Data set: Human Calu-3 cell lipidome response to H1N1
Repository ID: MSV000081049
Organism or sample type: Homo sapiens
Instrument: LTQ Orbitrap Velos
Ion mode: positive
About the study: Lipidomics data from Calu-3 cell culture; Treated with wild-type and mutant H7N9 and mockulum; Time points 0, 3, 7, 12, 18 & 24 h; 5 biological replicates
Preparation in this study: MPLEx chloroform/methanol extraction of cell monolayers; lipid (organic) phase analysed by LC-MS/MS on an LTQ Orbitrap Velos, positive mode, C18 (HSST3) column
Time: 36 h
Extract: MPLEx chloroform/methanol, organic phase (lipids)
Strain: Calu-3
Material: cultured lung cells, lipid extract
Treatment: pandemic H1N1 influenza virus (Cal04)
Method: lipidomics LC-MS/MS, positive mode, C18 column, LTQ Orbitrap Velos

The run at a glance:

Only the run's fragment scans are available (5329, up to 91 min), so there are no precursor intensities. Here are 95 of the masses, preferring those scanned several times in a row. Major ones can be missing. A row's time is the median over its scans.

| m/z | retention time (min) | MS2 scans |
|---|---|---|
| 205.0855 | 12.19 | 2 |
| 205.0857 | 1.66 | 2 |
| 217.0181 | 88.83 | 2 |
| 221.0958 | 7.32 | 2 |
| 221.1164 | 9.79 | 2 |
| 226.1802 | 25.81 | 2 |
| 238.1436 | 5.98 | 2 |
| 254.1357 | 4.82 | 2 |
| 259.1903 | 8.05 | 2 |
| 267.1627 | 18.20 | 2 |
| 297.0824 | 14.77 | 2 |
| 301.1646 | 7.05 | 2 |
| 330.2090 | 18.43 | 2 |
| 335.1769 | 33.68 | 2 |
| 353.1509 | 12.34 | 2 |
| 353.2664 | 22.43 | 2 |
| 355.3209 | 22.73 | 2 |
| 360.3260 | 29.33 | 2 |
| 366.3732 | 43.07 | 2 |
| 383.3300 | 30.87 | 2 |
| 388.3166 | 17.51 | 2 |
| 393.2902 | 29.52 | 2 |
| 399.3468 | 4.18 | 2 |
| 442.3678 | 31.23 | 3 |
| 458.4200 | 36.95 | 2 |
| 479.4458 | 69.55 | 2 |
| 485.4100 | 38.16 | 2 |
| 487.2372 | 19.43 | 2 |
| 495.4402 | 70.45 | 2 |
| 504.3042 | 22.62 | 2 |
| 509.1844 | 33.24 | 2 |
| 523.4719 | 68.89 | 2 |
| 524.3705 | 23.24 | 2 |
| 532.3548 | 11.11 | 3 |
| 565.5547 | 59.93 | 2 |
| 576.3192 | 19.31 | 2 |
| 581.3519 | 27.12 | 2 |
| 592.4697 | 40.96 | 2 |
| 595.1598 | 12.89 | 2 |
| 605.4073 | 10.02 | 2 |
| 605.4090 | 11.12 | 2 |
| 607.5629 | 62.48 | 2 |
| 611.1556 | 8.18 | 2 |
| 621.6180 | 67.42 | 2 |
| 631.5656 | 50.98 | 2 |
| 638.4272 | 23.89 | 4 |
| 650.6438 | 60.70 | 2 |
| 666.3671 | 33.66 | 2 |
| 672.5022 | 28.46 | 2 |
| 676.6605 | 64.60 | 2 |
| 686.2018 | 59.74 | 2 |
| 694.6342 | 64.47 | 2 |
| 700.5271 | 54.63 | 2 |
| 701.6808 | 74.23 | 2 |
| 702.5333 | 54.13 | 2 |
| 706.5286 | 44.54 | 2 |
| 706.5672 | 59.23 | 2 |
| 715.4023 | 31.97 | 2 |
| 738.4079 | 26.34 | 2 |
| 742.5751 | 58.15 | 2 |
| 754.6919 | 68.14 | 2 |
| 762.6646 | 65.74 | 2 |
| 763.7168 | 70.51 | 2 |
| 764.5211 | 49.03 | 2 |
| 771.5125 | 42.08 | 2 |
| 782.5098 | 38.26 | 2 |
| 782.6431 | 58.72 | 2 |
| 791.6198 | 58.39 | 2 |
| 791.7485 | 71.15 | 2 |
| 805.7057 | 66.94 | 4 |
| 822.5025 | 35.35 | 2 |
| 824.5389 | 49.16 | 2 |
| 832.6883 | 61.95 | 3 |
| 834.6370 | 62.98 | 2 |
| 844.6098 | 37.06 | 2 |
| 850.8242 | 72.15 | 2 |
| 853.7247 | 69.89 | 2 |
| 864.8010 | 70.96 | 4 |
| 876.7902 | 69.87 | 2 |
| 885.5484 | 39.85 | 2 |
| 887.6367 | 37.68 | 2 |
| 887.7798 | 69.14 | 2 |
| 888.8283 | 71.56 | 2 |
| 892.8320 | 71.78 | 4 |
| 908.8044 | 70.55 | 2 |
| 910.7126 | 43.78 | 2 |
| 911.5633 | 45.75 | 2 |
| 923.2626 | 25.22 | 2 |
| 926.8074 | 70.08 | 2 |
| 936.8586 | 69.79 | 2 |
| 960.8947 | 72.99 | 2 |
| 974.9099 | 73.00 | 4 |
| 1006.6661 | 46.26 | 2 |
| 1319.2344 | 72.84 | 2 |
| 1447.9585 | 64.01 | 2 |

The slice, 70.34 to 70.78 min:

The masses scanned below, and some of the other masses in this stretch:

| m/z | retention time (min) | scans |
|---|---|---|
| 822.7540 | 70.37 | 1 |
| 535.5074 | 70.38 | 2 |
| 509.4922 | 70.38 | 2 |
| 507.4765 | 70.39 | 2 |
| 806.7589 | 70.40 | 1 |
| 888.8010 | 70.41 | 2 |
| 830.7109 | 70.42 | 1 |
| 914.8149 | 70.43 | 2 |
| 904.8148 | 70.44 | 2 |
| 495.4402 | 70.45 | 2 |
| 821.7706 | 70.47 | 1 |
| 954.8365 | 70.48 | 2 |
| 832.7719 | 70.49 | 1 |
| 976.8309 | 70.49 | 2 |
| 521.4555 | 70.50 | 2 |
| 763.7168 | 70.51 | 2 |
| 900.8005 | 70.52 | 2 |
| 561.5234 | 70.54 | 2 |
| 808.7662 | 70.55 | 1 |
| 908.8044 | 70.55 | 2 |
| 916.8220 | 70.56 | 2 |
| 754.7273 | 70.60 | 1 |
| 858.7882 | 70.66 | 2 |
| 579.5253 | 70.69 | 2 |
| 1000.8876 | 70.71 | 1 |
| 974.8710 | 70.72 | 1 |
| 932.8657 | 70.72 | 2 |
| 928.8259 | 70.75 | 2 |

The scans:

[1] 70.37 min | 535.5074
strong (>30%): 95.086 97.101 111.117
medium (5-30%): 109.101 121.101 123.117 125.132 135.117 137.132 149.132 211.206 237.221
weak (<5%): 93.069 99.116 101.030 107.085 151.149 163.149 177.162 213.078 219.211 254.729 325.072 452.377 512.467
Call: Ion formula probably C35H67O3+. (p = 0.58).
Peak formulas, by exact mass: 237.221 = C16H29O+; 219.211 = C16H27+; 211.206 = C14H27O+; 151.149 = C11H19+; 149.132 = C11H17+; 137.132 = C10H17+; 135.117 = C10H15+; 125.132 = C9H17+; 123.117 = C9H15+; 121.101 = C9H13+; 111.117 = C8H15+; 109.101 = C8H13+; 107.085 = C8H11+; 97.101 = C7H13+; 95.086 = C7H11+

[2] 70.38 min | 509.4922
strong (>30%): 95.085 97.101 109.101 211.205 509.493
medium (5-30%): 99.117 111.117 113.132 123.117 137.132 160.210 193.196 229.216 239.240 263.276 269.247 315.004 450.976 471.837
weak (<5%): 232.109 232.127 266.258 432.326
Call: Ion formula probably C33H65O3+. This scan alone may not settle the call. (p = 0.79).
Peak formulas, by exact mass: 509.493 = C33H65O3+ (precursor); 269.247 = C17H33O2+; 229.216 = C14H29O2+; 211.205 = C14H27O+; 193.196 = C14H25+; 137.132 = C10H17+; 123.117 = C9H15+; 113.132 = C8H17+; 111.117 = C8H15+; 109.101 = C8H13+; 99.117 = C7H15+; 97.101 = C7H13+; 95.085 = C7H11+

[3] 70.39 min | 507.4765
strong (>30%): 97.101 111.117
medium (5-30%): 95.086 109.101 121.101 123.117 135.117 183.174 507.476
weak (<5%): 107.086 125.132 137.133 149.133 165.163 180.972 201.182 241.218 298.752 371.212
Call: Formula only (level 4): C33H62O3, [M+H]+.
Peak formulas, by exact mass: 507.476 = C33H63O3+ (precursor); 183.174 = C12H23O+; 135.117 = C10H15+; 125.132 = C9H17+; 123.117 = C9H15+; 121.101 = C9H13+; 111.117 = C8H15+; 109.101 = C8H13+; 97.101 = C7H13+; 95.086 = C7H11+

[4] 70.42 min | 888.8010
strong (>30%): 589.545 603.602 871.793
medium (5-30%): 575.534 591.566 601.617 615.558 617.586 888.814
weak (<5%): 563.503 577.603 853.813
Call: Composition C56H106NO6+; not identified further. This scan alone may not settle the call.

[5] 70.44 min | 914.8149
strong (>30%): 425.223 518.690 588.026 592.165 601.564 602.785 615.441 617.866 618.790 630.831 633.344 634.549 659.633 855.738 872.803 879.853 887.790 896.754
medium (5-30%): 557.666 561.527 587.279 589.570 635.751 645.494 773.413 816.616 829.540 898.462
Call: Ion formula probably C58H108NO6+.

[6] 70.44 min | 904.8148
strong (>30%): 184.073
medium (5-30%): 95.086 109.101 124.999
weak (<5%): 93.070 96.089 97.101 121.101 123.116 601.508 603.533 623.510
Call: Fragments with one fitting formula: 109.101 C8H13+, 95.086 C7H11+.

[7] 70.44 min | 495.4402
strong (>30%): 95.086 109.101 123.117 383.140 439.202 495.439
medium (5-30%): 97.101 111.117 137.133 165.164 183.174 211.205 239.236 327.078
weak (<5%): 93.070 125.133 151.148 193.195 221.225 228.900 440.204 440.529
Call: Ion formula probably C31H59O4+.
Peak formulas, by exact mass: 495.439 = C31H59O4+ (precursor); 239.236 = C16H31O+; 211.205 = C14H27O+; 183.174 = C12H23O+; 165.164 = C12H21+; 151.148 = C11H19+; 137.133 = C10H17+; 123.117 = C9H15+; 111.117 = C8H15+; 109.101 = C8H13+; 97.101 = C7H13+; 95.086 = C7H11+

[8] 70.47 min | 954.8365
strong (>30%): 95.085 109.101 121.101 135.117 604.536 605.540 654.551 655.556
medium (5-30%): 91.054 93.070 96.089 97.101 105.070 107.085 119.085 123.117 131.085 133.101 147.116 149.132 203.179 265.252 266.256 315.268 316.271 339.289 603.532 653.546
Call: Composition C61H110NO6+; not identified further. (p = 0.94) Class: Glycerolipids. The selected precursor is its M+2 isotope peak.

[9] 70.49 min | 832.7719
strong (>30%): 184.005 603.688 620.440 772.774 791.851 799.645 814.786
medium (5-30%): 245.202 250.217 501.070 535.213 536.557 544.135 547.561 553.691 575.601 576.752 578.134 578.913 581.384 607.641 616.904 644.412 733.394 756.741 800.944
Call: Ion formula probably C53H102NO5+. This ion alone may not settle the call.

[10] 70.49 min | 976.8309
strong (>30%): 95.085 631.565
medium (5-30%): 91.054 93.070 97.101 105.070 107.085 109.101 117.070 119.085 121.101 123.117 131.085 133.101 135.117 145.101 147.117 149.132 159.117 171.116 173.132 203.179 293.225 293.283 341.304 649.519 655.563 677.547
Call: Level 3: TG 60:8 | C63H106O6 | [M+NH4]+. Only the total of carbons and double bonds is known.
Peak formulas, by exact mass: 677.547 = C45H73O4+; 655.563 = C43H75O4+; 649.519 = C43H69O4+; 631.565 = C41H75O4+; 341.304 = C21H41O3+; 293.283 = C20H37O+; 293.225 = C22H29+; 203.179 = C15H23+; 173.132 = C13H17+; 171.116 = C13H15+; 159.117 = C12H15+; 149.132 = C11H17+; 147.117 = C11H15+; 145.101 = C11H13+; 135.117 = C10H15+; 133.101 = C10H13+; 131.085 = C10H11+; 123.117 = C9H15+; 121.101 = C9H13+; 119.085 = C9H11+; 117.070 = C9H9+; 109.101 = C8H13+; 107.085 = C8H11+; 105.070 = C8H9+; 97.101 = C7H13+; 95.085 = C7H11+; 93.070 = C7H9+; 91.054 = C7H7+

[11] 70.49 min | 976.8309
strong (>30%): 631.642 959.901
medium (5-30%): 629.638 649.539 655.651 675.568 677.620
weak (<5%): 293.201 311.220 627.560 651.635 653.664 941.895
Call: Ion formula probably C63H110NO6+. This scan alone may not settle the call.

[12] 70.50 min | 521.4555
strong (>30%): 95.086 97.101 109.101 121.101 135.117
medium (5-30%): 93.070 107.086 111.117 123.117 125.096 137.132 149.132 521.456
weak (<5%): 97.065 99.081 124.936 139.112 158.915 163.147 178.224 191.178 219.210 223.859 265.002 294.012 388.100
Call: Composition C33H61O4+; not identified further. (p = 1.00). Class: Glycerolipids.
Peak formulas, by exact mass: 521.456 = C33H61O4+ (precursor); 163.147 = C12H19+; 149.132 = C11H17+; 139.112 = C9H15O+; 137.132 = C10H17+; 135.117 = C10H15+; 125.096 = C8H13O+; 123.117 = C9H15+; 121.101 = C9H13+; 111.117 = C8H15+; 109.101 = C8H13+; 107.086 = C8H11+; 97.101 = C7H13+; 97.065 = C6H9O+; 95.086 = C7H11+; 93.070 = C7H9+

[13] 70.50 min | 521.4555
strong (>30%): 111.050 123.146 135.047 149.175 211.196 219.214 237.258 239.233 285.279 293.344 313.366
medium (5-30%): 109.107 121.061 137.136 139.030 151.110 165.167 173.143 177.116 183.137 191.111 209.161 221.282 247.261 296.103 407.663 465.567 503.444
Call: Ion formula probably C33H61O4+.

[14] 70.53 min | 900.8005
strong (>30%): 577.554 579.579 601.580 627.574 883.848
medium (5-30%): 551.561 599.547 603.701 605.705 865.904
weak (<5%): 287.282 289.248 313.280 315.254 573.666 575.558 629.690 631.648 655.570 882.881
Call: Composition C57H106NO6+; not identified further. (p = 0.92). Class: Glycerolipids.
Peak formulas, by exact mass: 627.574 = C42H75O3+; 601.580 = C40H75NO2+•; 577.554 = C38H73O3+

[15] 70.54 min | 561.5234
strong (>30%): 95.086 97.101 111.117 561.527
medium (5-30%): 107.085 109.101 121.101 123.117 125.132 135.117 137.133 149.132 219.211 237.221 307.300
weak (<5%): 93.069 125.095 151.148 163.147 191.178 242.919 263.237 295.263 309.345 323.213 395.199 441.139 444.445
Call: Tentative formulas, best first: C37H69O3+ 0.85. Under C37H69O3+: assigned product ions: 307.300 C21H39O+, 295.263 C19H35O2+, 263.237 C18H31O+, 237.221 C16H29O+, 219.211 C16H27+, 151.148 C11H19+, 149.132 C11H17+, 137.133 C10H17+, 135.117 C10H15+, 125.132 C9H17+, 123.117 C9H15+, 121.101 C9H13+, 111.117 C8H15+, 109.101 C8H13+, 107.085 C8H11+, 97.101 C7H13+, 95.086 C7H11+, 93.069 C7H9+.

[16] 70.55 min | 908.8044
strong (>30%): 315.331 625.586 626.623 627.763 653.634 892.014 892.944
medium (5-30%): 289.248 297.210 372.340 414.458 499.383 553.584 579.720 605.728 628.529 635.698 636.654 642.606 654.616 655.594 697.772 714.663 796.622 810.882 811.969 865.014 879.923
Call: Ion formula probably C59H106NO5+. This scan alone may not settle the call.

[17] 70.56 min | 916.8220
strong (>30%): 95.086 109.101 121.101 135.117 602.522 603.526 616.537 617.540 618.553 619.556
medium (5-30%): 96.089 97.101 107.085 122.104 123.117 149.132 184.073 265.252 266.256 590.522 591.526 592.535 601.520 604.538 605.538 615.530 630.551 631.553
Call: Ion formula probably C58H108NO6+. The selected precursor is its M+2 isotope peak. (p = 0.64)

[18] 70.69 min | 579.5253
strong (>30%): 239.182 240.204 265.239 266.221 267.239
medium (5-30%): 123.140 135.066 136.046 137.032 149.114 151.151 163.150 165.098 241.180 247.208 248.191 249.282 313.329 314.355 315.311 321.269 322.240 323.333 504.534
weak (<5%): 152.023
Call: Ion formula probably C37H69O4+. The selected precursor is its M+2 isotope peak.

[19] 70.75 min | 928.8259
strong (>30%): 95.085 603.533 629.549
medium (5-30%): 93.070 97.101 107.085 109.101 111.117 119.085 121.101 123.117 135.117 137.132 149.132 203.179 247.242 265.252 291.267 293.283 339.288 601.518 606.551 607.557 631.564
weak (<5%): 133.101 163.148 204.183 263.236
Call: Ion formula probably C59H110NO6+.
Peak formulas, by exact mass: 631.564 = C41H75O4+; 629.549 = C41H73O4+; 603.533 = C39H71O4+; 601.518 = C39H69O4+; 339.288 = C21H39O3+; 293.283 = C20H37O+; 291.267 = C20H35O+; 265.252 = C18H33O+; 263.236 = C18H31O+; 247.242 = C18H31+; 203.179 = C15H23+; 163.148 = C12H19+; 149.132 = C11H17+; 137.132 = C10H17+; 135.117 = C10H15+; 133.101 = C10H13+; 123.117 = C9H15+; 121.101 = C9H13+; 119.085 = C9H11+; 111.117 = C8H15+; 109.101 = C8H13+; 107.085 = C8H11+; 97.101 = C7H13+; 95.085 = C7H11+; 93.070 = C7H9+

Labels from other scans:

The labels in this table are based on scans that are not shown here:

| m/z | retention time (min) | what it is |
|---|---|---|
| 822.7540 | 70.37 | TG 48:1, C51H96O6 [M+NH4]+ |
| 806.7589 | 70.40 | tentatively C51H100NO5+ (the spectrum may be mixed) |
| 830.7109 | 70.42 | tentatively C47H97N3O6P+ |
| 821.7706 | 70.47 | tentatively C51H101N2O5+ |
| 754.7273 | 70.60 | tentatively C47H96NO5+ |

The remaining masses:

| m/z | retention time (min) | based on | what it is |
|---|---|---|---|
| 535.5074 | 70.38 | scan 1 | tentatively C35H67O3+ |
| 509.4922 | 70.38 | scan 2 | tentatively C33H65O3+ |
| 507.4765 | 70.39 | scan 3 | probably C33H62O3 [M+H]+ |
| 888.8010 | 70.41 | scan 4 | probably C56H106NO6+ |
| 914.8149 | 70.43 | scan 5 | tentatively C58H108NO6+ |
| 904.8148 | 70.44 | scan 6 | unknown |
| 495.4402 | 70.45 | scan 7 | tentatively C31H59O4+ |
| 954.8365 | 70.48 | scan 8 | perhaps an isotope peak of C61H110NO6+ |
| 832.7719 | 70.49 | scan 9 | tentatively C53H102NO5+ |
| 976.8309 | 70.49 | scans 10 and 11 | TG 60:8, C63H106O6 [M+NH4]+ |
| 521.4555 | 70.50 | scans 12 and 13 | C33H61O4+ |
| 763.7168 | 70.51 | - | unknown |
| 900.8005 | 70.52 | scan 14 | C57H106NO6+ |
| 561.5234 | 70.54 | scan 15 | unknown |
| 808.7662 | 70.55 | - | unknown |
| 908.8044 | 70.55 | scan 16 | tentatively C59H106NO5+ |
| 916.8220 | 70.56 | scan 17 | perhaps an isotope peak of C58H108NO6+ |
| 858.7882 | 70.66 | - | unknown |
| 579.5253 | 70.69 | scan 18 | perhaps an isotope peak of C37H69O4+ |
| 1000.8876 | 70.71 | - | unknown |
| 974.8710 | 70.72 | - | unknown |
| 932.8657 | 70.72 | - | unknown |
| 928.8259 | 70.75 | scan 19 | tentatively C59H110NO6+ |